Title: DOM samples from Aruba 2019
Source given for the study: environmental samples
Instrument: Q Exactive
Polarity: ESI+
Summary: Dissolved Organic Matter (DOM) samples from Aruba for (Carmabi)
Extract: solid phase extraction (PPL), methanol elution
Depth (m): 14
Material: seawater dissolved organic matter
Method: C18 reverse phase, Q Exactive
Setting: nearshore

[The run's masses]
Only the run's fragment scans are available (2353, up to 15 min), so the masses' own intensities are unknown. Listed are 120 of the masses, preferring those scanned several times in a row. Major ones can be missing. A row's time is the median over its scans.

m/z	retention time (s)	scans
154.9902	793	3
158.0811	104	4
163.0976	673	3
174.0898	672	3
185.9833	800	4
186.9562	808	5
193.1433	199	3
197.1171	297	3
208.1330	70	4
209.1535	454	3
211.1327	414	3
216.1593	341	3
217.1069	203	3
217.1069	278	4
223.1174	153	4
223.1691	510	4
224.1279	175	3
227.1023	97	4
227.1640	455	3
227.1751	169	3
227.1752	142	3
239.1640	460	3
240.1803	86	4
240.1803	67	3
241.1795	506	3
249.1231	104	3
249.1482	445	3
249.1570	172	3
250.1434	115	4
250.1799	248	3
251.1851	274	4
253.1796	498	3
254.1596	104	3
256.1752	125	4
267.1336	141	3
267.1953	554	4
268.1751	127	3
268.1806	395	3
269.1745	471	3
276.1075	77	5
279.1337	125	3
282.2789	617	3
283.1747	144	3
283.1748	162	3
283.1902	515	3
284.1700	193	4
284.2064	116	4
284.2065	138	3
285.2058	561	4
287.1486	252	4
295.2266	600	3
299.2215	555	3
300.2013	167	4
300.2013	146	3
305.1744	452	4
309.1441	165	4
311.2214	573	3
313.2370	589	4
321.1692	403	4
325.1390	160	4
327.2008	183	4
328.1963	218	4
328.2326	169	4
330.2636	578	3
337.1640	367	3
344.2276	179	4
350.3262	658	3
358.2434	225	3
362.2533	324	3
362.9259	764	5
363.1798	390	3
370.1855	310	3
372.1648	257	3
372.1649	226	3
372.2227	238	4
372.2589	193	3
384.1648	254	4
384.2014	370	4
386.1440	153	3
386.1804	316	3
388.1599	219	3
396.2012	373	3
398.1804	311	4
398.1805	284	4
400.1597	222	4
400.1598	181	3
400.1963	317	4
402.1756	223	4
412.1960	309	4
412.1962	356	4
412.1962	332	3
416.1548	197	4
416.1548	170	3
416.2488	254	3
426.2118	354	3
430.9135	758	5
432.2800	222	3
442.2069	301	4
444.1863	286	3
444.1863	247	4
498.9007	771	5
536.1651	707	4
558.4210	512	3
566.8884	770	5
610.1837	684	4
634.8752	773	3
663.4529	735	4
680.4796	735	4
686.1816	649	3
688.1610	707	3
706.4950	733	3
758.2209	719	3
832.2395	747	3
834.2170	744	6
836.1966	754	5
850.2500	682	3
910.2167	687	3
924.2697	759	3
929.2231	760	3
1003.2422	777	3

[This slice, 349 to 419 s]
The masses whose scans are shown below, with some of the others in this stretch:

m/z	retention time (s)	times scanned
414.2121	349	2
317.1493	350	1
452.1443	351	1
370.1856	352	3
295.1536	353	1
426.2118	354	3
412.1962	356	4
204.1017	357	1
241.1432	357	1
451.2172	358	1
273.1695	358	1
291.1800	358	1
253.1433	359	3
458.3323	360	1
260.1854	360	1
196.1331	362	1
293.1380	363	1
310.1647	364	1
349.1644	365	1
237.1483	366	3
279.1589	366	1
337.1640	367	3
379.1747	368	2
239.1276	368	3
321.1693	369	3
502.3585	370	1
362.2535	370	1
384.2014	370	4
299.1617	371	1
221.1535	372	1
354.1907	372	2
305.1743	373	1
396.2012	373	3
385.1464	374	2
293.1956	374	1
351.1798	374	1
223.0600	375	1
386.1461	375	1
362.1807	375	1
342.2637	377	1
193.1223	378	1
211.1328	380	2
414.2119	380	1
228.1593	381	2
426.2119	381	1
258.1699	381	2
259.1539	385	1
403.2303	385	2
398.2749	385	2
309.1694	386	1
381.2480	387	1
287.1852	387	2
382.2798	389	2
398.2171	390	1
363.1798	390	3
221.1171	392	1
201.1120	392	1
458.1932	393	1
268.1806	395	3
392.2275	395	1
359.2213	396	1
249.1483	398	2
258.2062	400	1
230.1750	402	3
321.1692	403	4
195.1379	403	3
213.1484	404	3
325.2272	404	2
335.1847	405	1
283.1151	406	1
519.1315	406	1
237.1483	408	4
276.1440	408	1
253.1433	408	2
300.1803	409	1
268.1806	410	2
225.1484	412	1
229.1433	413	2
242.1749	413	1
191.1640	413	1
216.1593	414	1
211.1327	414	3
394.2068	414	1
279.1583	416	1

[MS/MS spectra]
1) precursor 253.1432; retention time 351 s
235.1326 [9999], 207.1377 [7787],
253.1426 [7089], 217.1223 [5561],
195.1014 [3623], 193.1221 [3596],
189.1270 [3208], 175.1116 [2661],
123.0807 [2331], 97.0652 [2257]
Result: C14H21O4+; most likely C14H20O4 as [M+H]+. No structure assigned.
Assigned peaks: m/z 97.0652 C6H9O+ (C8H12O3 lost) | m/z 123.0807 C8H11O+ (C6H10O3 lost) | m/z 175.1116 C12H15O+ (C2H6O3 lost) | m/z 189.1270 C13H17O+ (CH2O2 + H2O lost) | m/z 193.1221 C12H17O2+ (C2H4O2 lost) | m/z 195.1014 C11H15O3+ (C3H6O lost) | m/z 207.1377 C13H19O2+ (CH2O2 lost) | m/z 217.1223 C14H17O2+ (2 H2O lost) | m/z 235.1326 C14H19O3+ (H2O lost) | m/z 253.1426 C14H21O4+ precursor

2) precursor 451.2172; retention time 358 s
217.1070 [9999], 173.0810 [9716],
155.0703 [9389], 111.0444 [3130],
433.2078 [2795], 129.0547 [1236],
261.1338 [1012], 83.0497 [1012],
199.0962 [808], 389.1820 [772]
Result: C20H35O11+; most likely C20H34O11 as [M+H]+. No structure assigned. Class: Carboxylic acids and derivatives.
Possible structures for C20H34O11 [M+H]+ (probability): O=C(O)CCCCC(=O)OCCOCCOC(=O)CCCCC(=O)OCCOCCO (in silico), p=0.08 | O=C(CCCCC(=O)OCCOCCOC(=O)CCCCC(=O)OCCO)OCCO (in silico), p=0.06 | none of these, p=0.86
Assigned peaks: m/z 83.0497 C5H7O+ | m/z 111.0444 C6H7O2+ | m/z 129.0547 C6H9O3+ | m/z 155.0703 C8H11O3+ | m/z 173.0810 C8H13O4+ | m/z 199.0962 C10H15O4+ | m/z 217.1070 C10H17O5+ | m/z 261.1338 C12H21O6+ (C8H14O5 lost) | m/z 389.1820 C18H29O9+ (C2H6O2 lost) | m/z 433.2078 C20H33O10+ (H2O lost)

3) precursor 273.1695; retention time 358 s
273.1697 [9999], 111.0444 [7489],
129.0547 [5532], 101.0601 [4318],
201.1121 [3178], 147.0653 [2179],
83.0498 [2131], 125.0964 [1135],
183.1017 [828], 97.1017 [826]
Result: Composition C14H25O5+; not identified further.
Assigned peaks: m/z 83.0498 C5H7O+ (C9H18O4 lost) | m/z 97.1017 C7H13+ (C7H12O5 lost) | m/z 101.0601 C5H9O2+ (C9H16O3 lost) | m/z 111.0444 C6H7O2+ (C8H18O3 lost) | m/z 125.0964 C8H13O+ (C6H12O4 lost) | m/z 129.0547 C6H9O3+ (C8H16O2 lost) | m/z 147.0653 C6H11O4+ (C8H14O lost) | m/z 183.1017 C10H15O3+ (C4H10O2 lost) | m/z 201.1121 C10H17O4+ (C4H8O lost) | m/z 273.1697 C14H25O5+ precursor

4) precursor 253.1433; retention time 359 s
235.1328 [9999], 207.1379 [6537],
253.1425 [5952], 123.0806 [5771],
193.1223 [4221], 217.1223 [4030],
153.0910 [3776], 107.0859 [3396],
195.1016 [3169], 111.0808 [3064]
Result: C14H21O4+; most likely C14H20O4 as [M+H]+. No structure assigned.
Assigned peaks: m/z 107.0859 C8H11+ (C6H10O4 lost) | m/z 111.0808 C7H11O+ (C7H10O3 lost) | m/z 123.0806 C8H11O+ (C6H10O3 lost) | m/z 153.0910 C9H13O2+ (C5H8O2 lost) | m/z 193.1223 C12H17O2+ (C2H4O2 lost) | m/z 195.1016 C11H15O3+ (C3H6O lost) | m/z 207.1379 C13H19O2+ (CH2O2 lost) | m/z 217.1223 C14H17O2+ (2 H2O lost) | m/z 235.1328 C14H19O3+ (H2O lost) | m/z 253.1425 C14H21O4+ precursor

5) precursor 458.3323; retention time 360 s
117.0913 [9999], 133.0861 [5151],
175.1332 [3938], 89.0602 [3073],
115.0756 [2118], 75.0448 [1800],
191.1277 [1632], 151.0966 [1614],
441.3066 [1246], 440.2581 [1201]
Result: C21H48NO9+; most likely C21H44O9 as [M+NH4]+. No structure assigned.
Possible structures for C21H44O9 [M+NH4]+ (probability): CC(CO)OCC(C)OCC(C)OCC(C)OCC(C)OCCOCCOCCO (in silico), p=0.04 | CC(CO)OCC(C)OCC(C)OCC(C)OCC(C)OCC(C)OCC(O)CO, p=0.03 | OCCCOCCCOCCCOCCCOCCCOCCCOCC(O)CO (in silico), p=0.03 | none of these, p=0.90
Assigned peaks: m/z 75.0448 C3H7O2+ | m/z 89.0602 C4H9O2+ | m/z 115.0756 C6H11O2+ | m/z 117.0913 C6H13O2+ | m/z 133.0861 C6H13O3+ | m/z 151.0966 C6H15O4+ | m/z 175.1332 C9H19O3+ | m/z 191.1277 C9H19O4+ | m/z 441.3066 C21H45O9+ (NH3 lost)

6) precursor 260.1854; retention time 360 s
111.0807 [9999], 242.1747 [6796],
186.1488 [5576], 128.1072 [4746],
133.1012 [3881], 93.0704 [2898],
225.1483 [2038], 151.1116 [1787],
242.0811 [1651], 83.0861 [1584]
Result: Composition C13H26NO4+; not identified further.
Assigned peaks: m/z 83.0861 C6H11+ (C7H15NO4 lost) | m/z 93.0704 C7H9+ | m/z 111.0807 C7H11O+ (C6H15NO3 lost) | m/z 133.1012 C10H13+ | m/z 151.1116 C10H15O+ | m/z 186.1488 C10H20NO2+ (C3H6O2 lost) | m/z 225.1483 C13H21O3+ (H2O + NH3 lost) | m/z 242.1747 C13H24NO3+ (H2O lost)

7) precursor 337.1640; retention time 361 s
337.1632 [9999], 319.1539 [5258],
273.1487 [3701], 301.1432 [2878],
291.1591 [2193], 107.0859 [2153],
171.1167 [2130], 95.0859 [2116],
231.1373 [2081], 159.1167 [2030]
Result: Composition C18H25O6+; not identified further.
Assigned peaks: m/z 95.0859 C7H11+ | m/z 107.0859 C8H11+ | m/z 159.1167 C12H15+ (C6H10O6 lost) | m/z 171.1167 C13H15+ (C5H10O6 lost) | m/z 273.1487 C17H21O3+ (CH2O2 + H2O lost) | m/z 291.1591 C17H23O4+ (CH2O2 lost) | m/z 301.1432 C18H21O4+ (2 H2O lost) | m/z 319.1539 C18H23O5+ (H2O lost) | m/z 337.1632 C18H25O6+ precursor

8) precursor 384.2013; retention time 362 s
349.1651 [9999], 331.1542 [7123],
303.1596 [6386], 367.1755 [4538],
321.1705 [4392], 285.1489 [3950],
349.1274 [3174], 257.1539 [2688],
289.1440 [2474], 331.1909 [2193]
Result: C19H30NO7+; most likely C19H26O7 as [M+NH4]+. No structure assigned.
Assigned peaks: m/z 257.1539 C17H21O2+ | m/z 285.1489 C18H21O3+ | m/z 289.1440 C17H21O4+ | m/z 303.1596 C18H23O4+ | m/z 321.1705 C18H25O5+ (CH5NO2 lost) | m/z 331.1542 C19H23O5+ (2 H2O + NH3 lost) | m/z 349.1651 C19H25O6+ (H2O + NH3 lost) | m/z 367.1755 C19H27O7+ (NH3 lost)

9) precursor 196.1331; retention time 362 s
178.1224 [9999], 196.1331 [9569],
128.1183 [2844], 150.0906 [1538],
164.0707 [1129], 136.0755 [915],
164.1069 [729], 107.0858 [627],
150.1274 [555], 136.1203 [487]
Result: Composition C11H18NO2+; not identified further.
Assigned peaks: m/z 107.0858 C8H11+ (C3H7NO2 lost) | m/z 136.0755 C8H10NO+ (C3H8O lost) | m/z 150.1274 C10H16N+ (CH2O2 lost) | m/z 164.1069 C10H14NO+ (CH4O lost) | m/z 178.1224 C11H16NO+ (H2O lost) | m/z 196.1331 C11H18NO2+ precursor

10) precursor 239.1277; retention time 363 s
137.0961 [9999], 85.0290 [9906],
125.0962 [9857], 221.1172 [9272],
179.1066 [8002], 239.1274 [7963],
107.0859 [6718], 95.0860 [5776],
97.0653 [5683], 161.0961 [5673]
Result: C13H19O4+; most likely C13H18O4 as [M+H]+. No structure assigned.
Assigned peaks: m/z 85.0290 C4H5O2+ (C9H14O2 lost) | m/z 95.0860 C7H11+ (C6H8O4 lost) | m/z 97.0653 C6H9O+ (C7H10O3 lost) | m/z 107.0859 C8H11+ (C5H8O4 lost) | m/z 125.0962 C8H13O+ (C5H6O3 lost) | m/z 137.0961 C9H13O+ (C4H6O3 lost) | m/z 161.0961 C11H13O+ (C2H6O3 lost) | m/z 179.1066 C11H15O2+ (C2H4O2 lost) | m/z 221.1172 C13H17O3+ (H2O lost) | m/z 239.1274 C13H19O4+ precursor

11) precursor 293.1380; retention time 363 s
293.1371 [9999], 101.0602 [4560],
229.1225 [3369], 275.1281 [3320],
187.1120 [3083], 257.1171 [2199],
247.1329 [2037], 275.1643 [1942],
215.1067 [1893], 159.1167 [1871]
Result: Composition C16H21O5+; not identified further.
Assigned peaks: m/z 101.0602 C5H9O2+ (C11H12O3 lost) | m/z 159.1167 C12H15+ (C4H6O5 lost) | m/z 187.1120 C13H15O+ (C3H6O4 lost) | m/z 215.1067 C14H15O2+ (C2H6O3 lost) | m/z 229.1225 C15H17O2+ (CH2O2 + H2O lost) | m/z 247.1329 C15H19O3+ (CH2O2 lost) | m/z 257.1171 C16H17O3+ (2 H2O lost) | m/z 275.1281 C16H19O4+ (H2O lost) | m/z 293.1371 C16H21O5+ precursor

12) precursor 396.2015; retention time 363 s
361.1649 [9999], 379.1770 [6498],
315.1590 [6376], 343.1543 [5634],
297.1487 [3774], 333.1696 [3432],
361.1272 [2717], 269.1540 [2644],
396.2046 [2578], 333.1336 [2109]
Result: C20H30NO7+; most likely C20H26O7 as [M+NH4]+. No structure assigned.
Assigned peaks: m/z 269.1540 C18H21O2+ | m/z 297.1487 C19H21O3+ | m/z 315.1590 C19H23O4+ | m/z 333.1336 C18H21O6+ | m/z 333.1696 C19H25O5+ (CH5NO2 lost) | m/z 343.1543 C20H23O5+ (2 H2O + NH3 lost) | m/z 361.1649 C20H25O6+ (H2O + NH3 lost) | m/z 379.1770 C20H27O7+ (NH3 lost) | m/z 396.2046 C20H30NO7+ precursor

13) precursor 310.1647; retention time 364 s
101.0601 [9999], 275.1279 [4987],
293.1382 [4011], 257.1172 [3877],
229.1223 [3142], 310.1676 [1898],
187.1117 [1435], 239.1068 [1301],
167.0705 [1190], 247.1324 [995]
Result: Composition C16H24NO5+; not identified further.
Assigned peaks: m/z 101.0601 C5H9O2+ | m/z 167.0705 C9H11O3+ (C7H13NO2 lost) | m/z 187.1117 C13H15O+ (C3H9NO4 lost) | m/z 229.1223 C15H17O2+ | m/z 239.1068 C16H15O2+ | m/z 247.1324 C15H19O3+ (CH5NO2 lost) | m/z 257.1172 C16H17O3+ (2 H2O + NH3 lost) | m/z 275.1279 C16H19O4+ (H2O + NH3 lost) | m/z 293.1382 C16H21O5+ (NH3 lost) | m/z 310.1676 C16H24NO5+ precursor

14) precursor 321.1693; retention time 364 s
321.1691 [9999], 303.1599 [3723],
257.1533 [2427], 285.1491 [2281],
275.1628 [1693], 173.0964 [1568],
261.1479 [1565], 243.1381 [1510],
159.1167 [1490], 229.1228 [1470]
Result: Composition C18H25O5+; not identified further.
Assigned peaks: m/z 159.1167 C12H15+ (C6H10O5 lost) | m/z 173.0964 C12H13O+ (C6H12O4 lost) | m/z 229.1228 C15H17O2+ (C3H8O3 lost) | m/z 243.1381 C16H19O2+ (C2H6O3 lost) | m/z 257.1533 C17H21O2+ (CH2O2 + H2O lost) | m/z 261.1479 C16H21O3+ (C2H4O2 lost) | m/z 285.1491 C18H21O3+ (2 H2O lost) | m/z 303.1599 C18H23O4+ (H2O lost) | m/z 321.1691 C18H25O5+ precursor

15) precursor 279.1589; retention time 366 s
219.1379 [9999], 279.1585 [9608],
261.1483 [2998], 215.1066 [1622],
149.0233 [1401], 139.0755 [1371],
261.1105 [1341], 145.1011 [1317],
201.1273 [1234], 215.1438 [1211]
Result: C16H23O4+; most likely C16H22O4 as [M+H]+. No structure assigned.
Assigned peaks: m/z 139.0755 C8H11O2+ (C8H12O2 lost) | m/z 145.1011 C11H13+ (C5H10O4 lost) | m/z 149.0233 C8H5O3+ (C8H18O lost) | m/z 201.1273 C14H17O+ (C2H6O3 lost) | m/z 215.1066 C14H15O2+ | m/z 215.1438 C15H19O+ (CH2O2 + H2O lost) | m/z 219.1379 C14H19O2+ (C2H4O2 lost) | m/z 261.1483 C16H21O3+ (H2O lost) | m/z 279.1585 C16H23O4+ precursor

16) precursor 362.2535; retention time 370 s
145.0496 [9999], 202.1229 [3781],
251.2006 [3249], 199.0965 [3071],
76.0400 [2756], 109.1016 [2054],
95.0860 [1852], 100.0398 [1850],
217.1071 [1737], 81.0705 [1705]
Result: C18H36NO6+; most likely C18H35NO6 as [M+H]+. No structure assigned.
Possible structures for C18H35NO6 [M+H]+ (probability): O=C(O)CNC(=O)CCCCCCCC(O)C(O)CCCCCCO (in silico), p=0.12 | none of these, p=0.88
Assigned peaks: m/z 76.0400 C2H6NO2+ | m/z 81.0705 C6H9+ | m/z 95.0860 C7H11+ | m/z 100.0398 C4H6NO2+ | m/z 109.1016 C8H13+ | m/z 145.0496 C6H9O4+ | m/z 199.0965 C10H15O4+ | m/z 217.1071 C10H17O5+ (C8H19NO lost) | m/z 251.2006 C16H27O2+

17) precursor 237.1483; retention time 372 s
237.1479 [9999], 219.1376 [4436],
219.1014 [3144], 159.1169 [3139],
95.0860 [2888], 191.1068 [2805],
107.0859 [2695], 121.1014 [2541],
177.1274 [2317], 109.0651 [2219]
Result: C14H21O3+; most likely C14H20O3 as [M+H]+. No structure assigned.
Assigned peaks: m/z 95.0860 C7H11+ (C7H10O3 lost) | m/z 107.0859 C8H11+ (C6H10O3 lost) | m/z 109.0651 C7H9O+ (C7H12O2 lost) | m/z 121.1014 C9H13+ (C5H8O3 lost) | m/z 159.1169 C12H15+ (C2H6O3 lost) | m/z 177.1274 C12H17O+ (C2H4O2 lost) | m/z 191.1068 C12H15O2+ (C2H6O lost) | m/z 219.1376 C14H19O2+ (H2O lost) | m/z 237.1479 C14H21O3+ precursor

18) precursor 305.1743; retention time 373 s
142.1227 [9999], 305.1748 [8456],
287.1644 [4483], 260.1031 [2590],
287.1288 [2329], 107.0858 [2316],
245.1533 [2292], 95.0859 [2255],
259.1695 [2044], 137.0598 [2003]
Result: Ion formula probably C18H25O4+.
Assigned peaks: m/z 95.0859 C7H11+ | m/z 107.0858 C8H11+ (C10H14O4 lost) | m/z 137.0598 C8H9O2+ (C10H16O2 lost) | m/z 245.1533 C16H21O2+ (C2H4O2 lost) | m/z 259.1695 C17H23O2+ (CH2O2 lost) | m/z 287.1644 C18H23O3+ (H2O lost) | m/z 305.1748 C18H25O4+ precursor

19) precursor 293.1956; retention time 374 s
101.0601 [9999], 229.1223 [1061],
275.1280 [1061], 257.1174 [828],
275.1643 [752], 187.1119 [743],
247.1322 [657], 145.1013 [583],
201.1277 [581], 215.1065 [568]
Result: C14H29O6+; most likely C14H28O6 as [M+H]+. No structure assigned.
Assigned peaks: m/z 101.0601 C5H9O2+ (C9H20O4 lost) | m/z 145.1013 C11H13+

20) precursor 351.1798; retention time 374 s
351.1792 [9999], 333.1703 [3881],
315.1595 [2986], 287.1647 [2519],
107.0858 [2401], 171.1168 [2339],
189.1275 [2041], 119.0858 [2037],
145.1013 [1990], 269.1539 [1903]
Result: C19H27O6+; most likely C19H26O6 as [M+H]+. No structure assigned.
Assigned peaks: m/z 107.0858 C8H11+ | m/z 119.0858 C9H11+ | m/z 145.1013 C11H13+ | m/z 171.1168 C13H15+ (C6H12O6 lost) | m/z 189.1275 C13H17O+ (C6H10O5 lost) | m/z 269.1539 C18H21O2+ | m/z 287.1647 C18H23O3+ (CH2O2 + H2O lost) | m/z 315.1595 C19H23O4+ (2 H2O lost) | m/z 333.1703 C19H25O5+ (H2O lost) | m/z 351.1792 C19H27O6+ precursor

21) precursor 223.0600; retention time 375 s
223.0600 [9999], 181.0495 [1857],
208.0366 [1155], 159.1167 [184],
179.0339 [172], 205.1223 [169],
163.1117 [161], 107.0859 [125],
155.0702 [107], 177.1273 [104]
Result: Composition C11H11O5+; not identified further.
Assigned peaks: m/z 107.0859 C8H11+ (C3O5 lost) | m/z 179.0339 C9H7O4+ (C2H4O lost) | m/z 181.0495 C9H9O4+ (C2H2O lost) | m/z 208.0366 C10H8O5+• | m/z 223.0600 C11H11O5+ precursor

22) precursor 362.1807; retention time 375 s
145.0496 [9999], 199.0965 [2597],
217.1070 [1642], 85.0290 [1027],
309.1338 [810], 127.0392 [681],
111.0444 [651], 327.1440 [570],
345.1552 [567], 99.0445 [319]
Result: C16H28NO8+; most likely C16H24O8 as [M+NH4]+. No structure assigned.
Assigned peaks: m/z 85.0290 C4H5O2+ | m/z 111.0444 C6H7O2+ | m/z 127.0392 C6H7O3+ | m/z 145.0496 C6H9O4+ | m/z 199.0965 C10H15O4+ (C6H13NO4 lost) | m/z 217.1070 C10H17O5+ (C6H11NO3 lost) | m/z 309.1338 C16H21O6+ (2 H2O + NH3 lost) | m/z 327.1440 C16H23O7+ (H2O + NH3 lost) | m/z 345.1552 C16H25O8+ (NH3 lost)

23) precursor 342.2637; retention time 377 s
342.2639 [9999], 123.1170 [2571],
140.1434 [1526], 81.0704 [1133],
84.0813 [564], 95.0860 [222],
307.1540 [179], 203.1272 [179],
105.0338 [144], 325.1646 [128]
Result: Composition C19H36NO4+; not identified further.
Assigned peaks: m/z 81.0704 C6H9+ | m/z 84.0813 C5H10N+ | m/z 95.0860 C7H11+ | m/z 105.0338 C7H5O+ | m/z 123.1170 C9H15+ | m/z 140.1434 C9H18N+ | m/z 203.1272 C10H19O4+ (C9H17N lost) | m/z 342.2639 C19H36NO4+ precursor

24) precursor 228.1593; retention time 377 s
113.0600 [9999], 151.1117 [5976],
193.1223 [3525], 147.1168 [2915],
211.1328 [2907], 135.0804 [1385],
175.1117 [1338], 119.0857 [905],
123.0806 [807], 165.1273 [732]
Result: Composition C12H22NO3+; not identified further.
Assigned peaks: m/z 113.0600 C6H9O2+ (C6H13NO lost) | m/z 119.0857 C9H11+ | m/z 123.0806 C8H11O+ (C4H11NO2 lost) | m/z 135.0804 C9H11O+ | m/z 147.1168 C11H15+ | m/z 151.1117 C10H15O+ (C2H7NO2 lost) | m/z 165.1273 C11H17O+ (CH5NO2 lost) | m/z 175.1117 C12H15O+ (2 H2O + NH3 lost) | m/z 193.1223 C12H17O2+ (H2O + NH3 lost) | m/z 211.1328 C12H19O3+ (NH3 lost)

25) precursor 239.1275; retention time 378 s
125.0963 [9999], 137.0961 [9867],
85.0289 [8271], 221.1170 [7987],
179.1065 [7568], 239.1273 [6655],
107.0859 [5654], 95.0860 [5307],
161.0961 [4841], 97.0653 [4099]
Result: C13H19O4+; most likely C13H18O4 as [M+H]+. No structure assigned.
Assigned peaks: m/z 85.0289 C4H5O2+ (C9H14O2 lost) | m/z 95.0860 C7H11+ (C6H8O4 lost) | m/z 97.0653 C6H9O+ (C7H10O3 lost) | m/z 107.0859 C8H11+ (C5H8O4 lost) | m/z 125.0963 C8H13O+ (C5H6O3 lost) | m/z 137.0961 C9H13O+ (C4H6O3 lost) | m/z 161.0961 C11H13O+ (C2H6O3 lost) | m/z 179.1065 C11H15O2+ (C2H4O2 lost) | m/z 221.1170 C13H17O3+ (H2O lost) | m/z 239.1273 C13H19O4+ precursor

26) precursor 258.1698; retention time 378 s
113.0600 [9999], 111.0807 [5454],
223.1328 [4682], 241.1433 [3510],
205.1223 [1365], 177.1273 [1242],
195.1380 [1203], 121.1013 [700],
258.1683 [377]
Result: Composition C13H24NO4+; not identified further.
Assigned peaks: m/z 111.0807 C7H11O+ (C6H13NO3 lost) | m/z 113.0600 C6H9O2+ (C7H15NO2 lost) | m/z 121.1013 C9H13+ (C4H11NO4 lost) | m/z 177.1273 C12H17O+ | m/z 195.1380 C12H19O2+ (CH5NO2 lost) | m/z 205.1223 C13H17O2+ (2 H2O + NH3 lost) | m/z 223.1328 C13H19O3+ (H2O + NH3 lost) | m/z 241.1433 C13H21O4+ (NH3 lost) | m/z 258.1683 C13H24NO4+ precursor

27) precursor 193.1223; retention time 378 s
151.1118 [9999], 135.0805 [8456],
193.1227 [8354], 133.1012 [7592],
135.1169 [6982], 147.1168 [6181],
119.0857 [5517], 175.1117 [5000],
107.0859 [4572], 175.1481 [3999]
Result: Composition C12H17O2+; not identified further.
Assigned peaks: m/z 107.0859 C8H11+ (C4H6O2 lost) | m/z 119.0857 C9H11+ (C3H6O2 lost) | m/z 133.1012 C10H13+ (C2H4O2 lost) | m/z 135.0805 C9H11O+ (C3H6O lost) | m/z 135.1169 C10H15+ (C2H2O2 lost) | m/z 147.1168 C11H15+ (CH2O2 lost) | m/z 151.1118 C10H15O+ (C2H2O lost) | m/z 175.1117 C12H15O+ (H2O lost) | m/z 193.1227 C12H17O2+ precursor

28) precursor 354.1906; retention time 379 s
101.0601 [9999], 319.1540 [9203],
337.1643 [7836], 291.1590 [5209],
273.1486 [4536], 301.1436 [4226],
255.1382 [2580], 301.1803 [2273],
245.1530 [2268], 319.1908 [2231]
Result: C18H28NO6+; most likely C18H24O6 as [M+NH4]+. No structure assigned.
Assigned peaks: m/z 101.0601 C5H9O2+ | m/z 245.1530 C16H21O2+ (C2H7NO4 lost) | m/z 255.1382 C17H19O2+ | m/z 273.1486 C17H21O3+ | m/z 291.1590 C17H23O4+ (CH5NO2 lost) | m/z 301.1436 C18H21O4+ (2 H2O + NH3 lost) | m/z 319.1540 C18H23O5+ (H2O + NH3 lost) | m/z 337.1643 C18H25O6+ (NH3 lost)

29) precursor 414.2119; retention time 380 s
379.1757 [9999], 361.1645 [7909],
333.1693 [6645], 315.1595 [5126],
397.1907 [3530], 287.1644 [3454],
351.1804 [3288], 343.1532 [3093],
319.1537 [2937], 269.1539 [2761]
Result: C20H32NO8+; most likely C20H28O8 as [M+NH4]+. No structure assigned.
Assigned peaks: m/z 269.1539 C18H21O2+ | m/z 287.1644 C18H23O3+ | m/z 315.1595 C19H23O4+ | m/z 319.1537 C18H23O5+ | m/z 333.1693 C19H25O5+ | m/z 351.1804 C19H27O6+ (CH5NO2 lost) | m/z 361.1645 C20H25O6+ (2 H2O + NH3 lost) | m/z 379.1757 C20H27O7+ (H2O + NH3 lost)

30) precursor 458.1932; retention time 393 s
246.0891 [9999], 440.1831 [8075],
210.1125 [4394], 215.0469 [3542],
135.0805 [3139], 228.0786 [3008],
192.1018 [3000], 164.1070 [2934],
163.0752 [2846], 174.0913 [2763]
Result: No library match. Candidate ion formulas, none certain: C21H33NO8P+ 0.84; C26H29NNaO5+ 0.11. Top candidate: [M+H]+ of C21H32NO8P. Under C21H33NO8P+: peaks explained: 440.1831 C21H31NO7P+, 246.0891 C10H17NO4P+, 228.0786 C10H15NO3P+, 215.0469 C9H12O4P+, 210.1125 C11H16NO3+, 192.1018 C11H14NO2+, 174.0913 C11H12NO+, 164.1070 C10H14NO+, 163.0752 C10H11O2+, 135.0805 C9H11O+. Neutral losses: H2O to 440.1831.

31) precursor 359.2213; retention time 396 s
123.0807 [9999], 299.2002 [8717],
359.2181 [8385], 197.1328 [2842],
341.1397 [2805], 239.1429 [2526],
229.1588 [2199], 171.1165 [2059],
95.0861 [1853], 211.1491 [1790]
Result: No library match. Candidate ion formulas, none certain: C22H31O4+ 0.84. Under C22H31O4+: fragments: 299.2002 C20H27O2+, 239.1429 C17H19O+, 229.1588 C16H21O+, 211.1491 C16H19+, 197.1328 C15H17+, 171.1165 C13H15+, 123.0807 C8H11O+, 95.0861 C7H11+. Neutral losses: C2H4O2 to 299.2002.

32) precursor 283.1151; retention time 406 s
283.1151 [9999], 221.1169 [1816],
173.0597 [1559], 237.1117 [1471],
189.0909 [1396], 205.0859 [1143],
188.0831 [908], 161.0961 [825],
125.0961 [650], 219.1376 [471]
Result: C12H20NaO6+; most likely C12H20O6 as [M+Na]+. No structure assigned. Another ion of the same compound would help confirm this.
Assigned peaks: m/z 125.0961 C8H13O+ (C4H7NaO5 lost) | m/z 161.0961 C11H13O+ | m/z 173.0597 C11H9O2+ | m/z 188.0831 C12H12O2+• | m/z 189.0909 C12H13O2+ | m/z 205.0859 C12H13O3+ | m/z 283.1151 C12H20NaO6+ precursor

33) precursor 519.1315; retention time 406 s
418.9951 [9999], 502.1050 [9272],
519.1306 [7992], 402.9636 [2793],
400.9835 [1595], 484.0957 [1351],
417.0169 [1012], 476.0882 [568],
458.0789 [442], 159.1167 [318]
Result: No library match. Formula: undetermined. Neutral losses: NH3 to 502.1050, H2O + NH3 to 484.0957.

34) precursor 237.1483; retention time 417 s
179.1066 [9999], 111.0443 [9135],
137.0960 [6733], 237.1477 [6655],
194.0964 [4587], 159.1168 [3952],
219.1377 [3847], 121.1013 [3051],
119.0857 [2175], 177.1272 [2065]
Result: Composition C14H21O3+; not identified further.
Assigned peaks: m/z 111.0443 C6H7O2+ (C8H14O lost) | m/z 119.0857 C9H11+ (C5H10O3 lost) | m/z 121.1013 C9H13+ (C5H8O3 lost) | m/z 137.0960 C9H13O+ (C5H8O2 lost) | m/z 159.1168 C12H15+ (C2H6O3 lost) | m/z 177.1272 C12H17O+ (C2H4O2 lost) | m/z 179.1066 C11H15O2+ (C3H6O lost) | m/z 219.1377 C14H19O2+ (H2O lost) | m/z 237.1477 C14H21O3+ precursor

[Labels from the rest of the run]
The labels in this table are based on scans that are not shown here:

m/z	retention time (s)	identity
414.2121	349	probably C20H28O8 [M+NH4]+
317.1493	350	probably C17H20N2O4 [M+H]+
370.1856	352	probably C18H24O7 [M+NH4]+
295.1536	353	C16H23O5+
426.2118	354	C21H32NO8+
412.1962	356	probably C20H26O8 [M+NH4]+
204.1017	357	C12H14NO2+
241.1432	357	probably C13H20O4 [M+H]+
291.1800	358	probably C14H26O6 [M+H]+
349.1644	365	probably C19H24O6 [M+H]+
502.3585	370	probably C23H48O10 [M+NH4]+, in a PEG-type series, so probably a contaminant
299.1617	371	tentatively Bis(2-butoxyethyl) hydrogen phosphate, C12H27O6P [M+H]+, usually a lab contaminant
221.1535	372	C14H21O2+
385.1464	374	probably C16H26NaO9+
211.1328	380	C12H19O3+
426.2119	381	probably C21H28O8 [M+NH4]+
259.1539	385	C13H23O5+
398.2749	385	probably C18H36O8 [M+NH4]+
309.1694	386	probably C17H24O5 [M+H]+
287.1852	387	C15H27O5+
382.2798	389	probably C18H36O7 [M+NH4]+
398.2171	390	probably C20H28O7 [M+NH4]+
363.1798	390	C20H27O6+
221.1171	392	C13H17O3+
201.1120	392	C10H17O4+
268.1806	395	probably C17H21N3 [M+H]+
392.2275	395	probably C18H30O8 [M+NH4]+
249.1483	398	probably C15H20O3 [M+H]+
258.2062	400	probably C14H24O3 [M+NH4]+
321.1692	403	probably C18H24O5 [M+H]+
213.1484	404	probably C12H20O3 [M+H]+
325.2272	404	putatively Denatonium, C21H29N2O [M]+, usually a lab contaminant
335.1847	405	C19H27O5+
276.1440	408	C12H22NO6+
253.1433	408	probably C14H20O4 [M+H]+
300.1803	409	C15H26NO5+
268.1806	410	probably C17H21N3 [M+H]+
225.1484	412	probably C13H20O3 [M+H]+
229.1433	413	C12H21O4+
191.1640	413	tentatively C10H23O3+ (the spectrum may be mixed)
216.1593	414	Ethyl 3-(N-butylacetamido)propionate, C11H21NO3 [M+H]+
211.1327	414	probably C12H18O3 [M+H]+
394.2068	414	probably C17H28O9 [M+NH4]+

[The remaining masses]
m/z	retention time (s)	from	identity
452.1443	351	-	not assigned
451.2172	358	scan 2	probably C20H34O11 [M+H]+
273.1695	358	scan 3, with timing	probably [M+H-H2O]+ of the molecule that gives 291.1800 (C14H26O6)
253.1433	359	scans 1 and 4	probably C14H20O4 [M+H]+
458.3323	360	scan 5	probably C21H44O9 [M+NH4]+, in a PEG-type series, so probably a contaminant
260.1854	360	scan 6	C13H26NO4+
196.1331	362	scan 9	C11H18NO2+
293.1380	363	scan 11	C16H21O5+
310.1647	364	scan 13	C16H24NO5+
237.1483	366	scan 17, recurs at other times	probably C14H20O3 [M+H]+ (perhaps background, or a peak's tail)
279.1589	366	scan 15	probably C16H22O4 [M+H]+
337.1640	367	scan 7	C18H25O6+
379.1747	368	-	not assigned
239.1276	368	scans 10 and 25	probably C13H18O4 [M+H]+
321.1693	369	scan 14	C18H25O5+
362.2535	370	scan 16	probably C18H35NO6 [M+H]+
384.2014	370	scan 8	probably C19H26O7 [M+NH4]+
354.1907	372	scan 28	probably C18H24O6 [M+NH4]+
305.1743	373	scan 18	tentatively C18H25O4+
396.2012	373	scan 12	probably C20H26O7 [M+NH4]+
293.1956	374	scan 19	probably C14H28O6 [M+H]+
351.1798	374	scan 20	probably C19H26O6 [M+H]+
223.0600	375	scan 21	C11H11O5+
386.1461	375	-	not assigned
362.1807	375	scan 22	probably C16H24O8 [M+NH4]+
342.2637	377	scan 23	C19H36NO4+
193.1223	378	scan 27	C12H17O2+
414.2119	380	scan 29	probably C20H28O8 [M+NH4]+
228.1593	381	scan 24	C12H22NO3+
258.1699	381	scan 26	C13H24NO4+
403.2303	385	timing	probably [M+Na]+ of the molecule that gives 398.2749 (C18H36O8)
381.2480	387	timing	probably [M+H]+ of the molecule that gives 398.2749 (C18H36O8)
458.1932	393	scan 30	not assigned
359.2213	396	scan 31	not assigned
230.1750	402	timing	probably [M+NH4]+ of the molecule that gives 213.1484 (C12H20O3)
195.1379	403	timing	probably [M+H-H2O]+ of the molecule that gives 213.1484 (C12H20O3)
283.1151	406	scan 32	probably C12H20O6 [M+Na]+
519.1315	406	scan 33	not assigned
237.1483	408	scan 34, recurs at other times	C14H21O3+ (perhaps background, or a peak's tail)
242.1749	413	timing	probably [M+NH4]+ of the molecule that gives 225.1484 (C13H20O3)
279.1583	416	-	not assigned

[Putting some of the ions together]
- At 358 s, 2 masses probably come from one molecule, C14H26O6: 291.1800 [M+H]+ and 273.1695 [M+H-H2O]+.
- At 385 s, 3 masses probably come from one molecule, C18H36O8: 398.2749 [M+NH4]+, 381.2480 [M+H]+ and 403.2303 [M+Na]+.
- At 404 s, 3 masses probably come from one molecule, C12H20O3: 213.1484 [M+H]+, 230.1750 [M+NH4]+ and 195.1379 [M+H-H2O]+.
- At 412 s, 2 masses probably come from one molecule, C13H20O3: 225.1484 [M+H]+ and 242.1749 [M+NH4]+.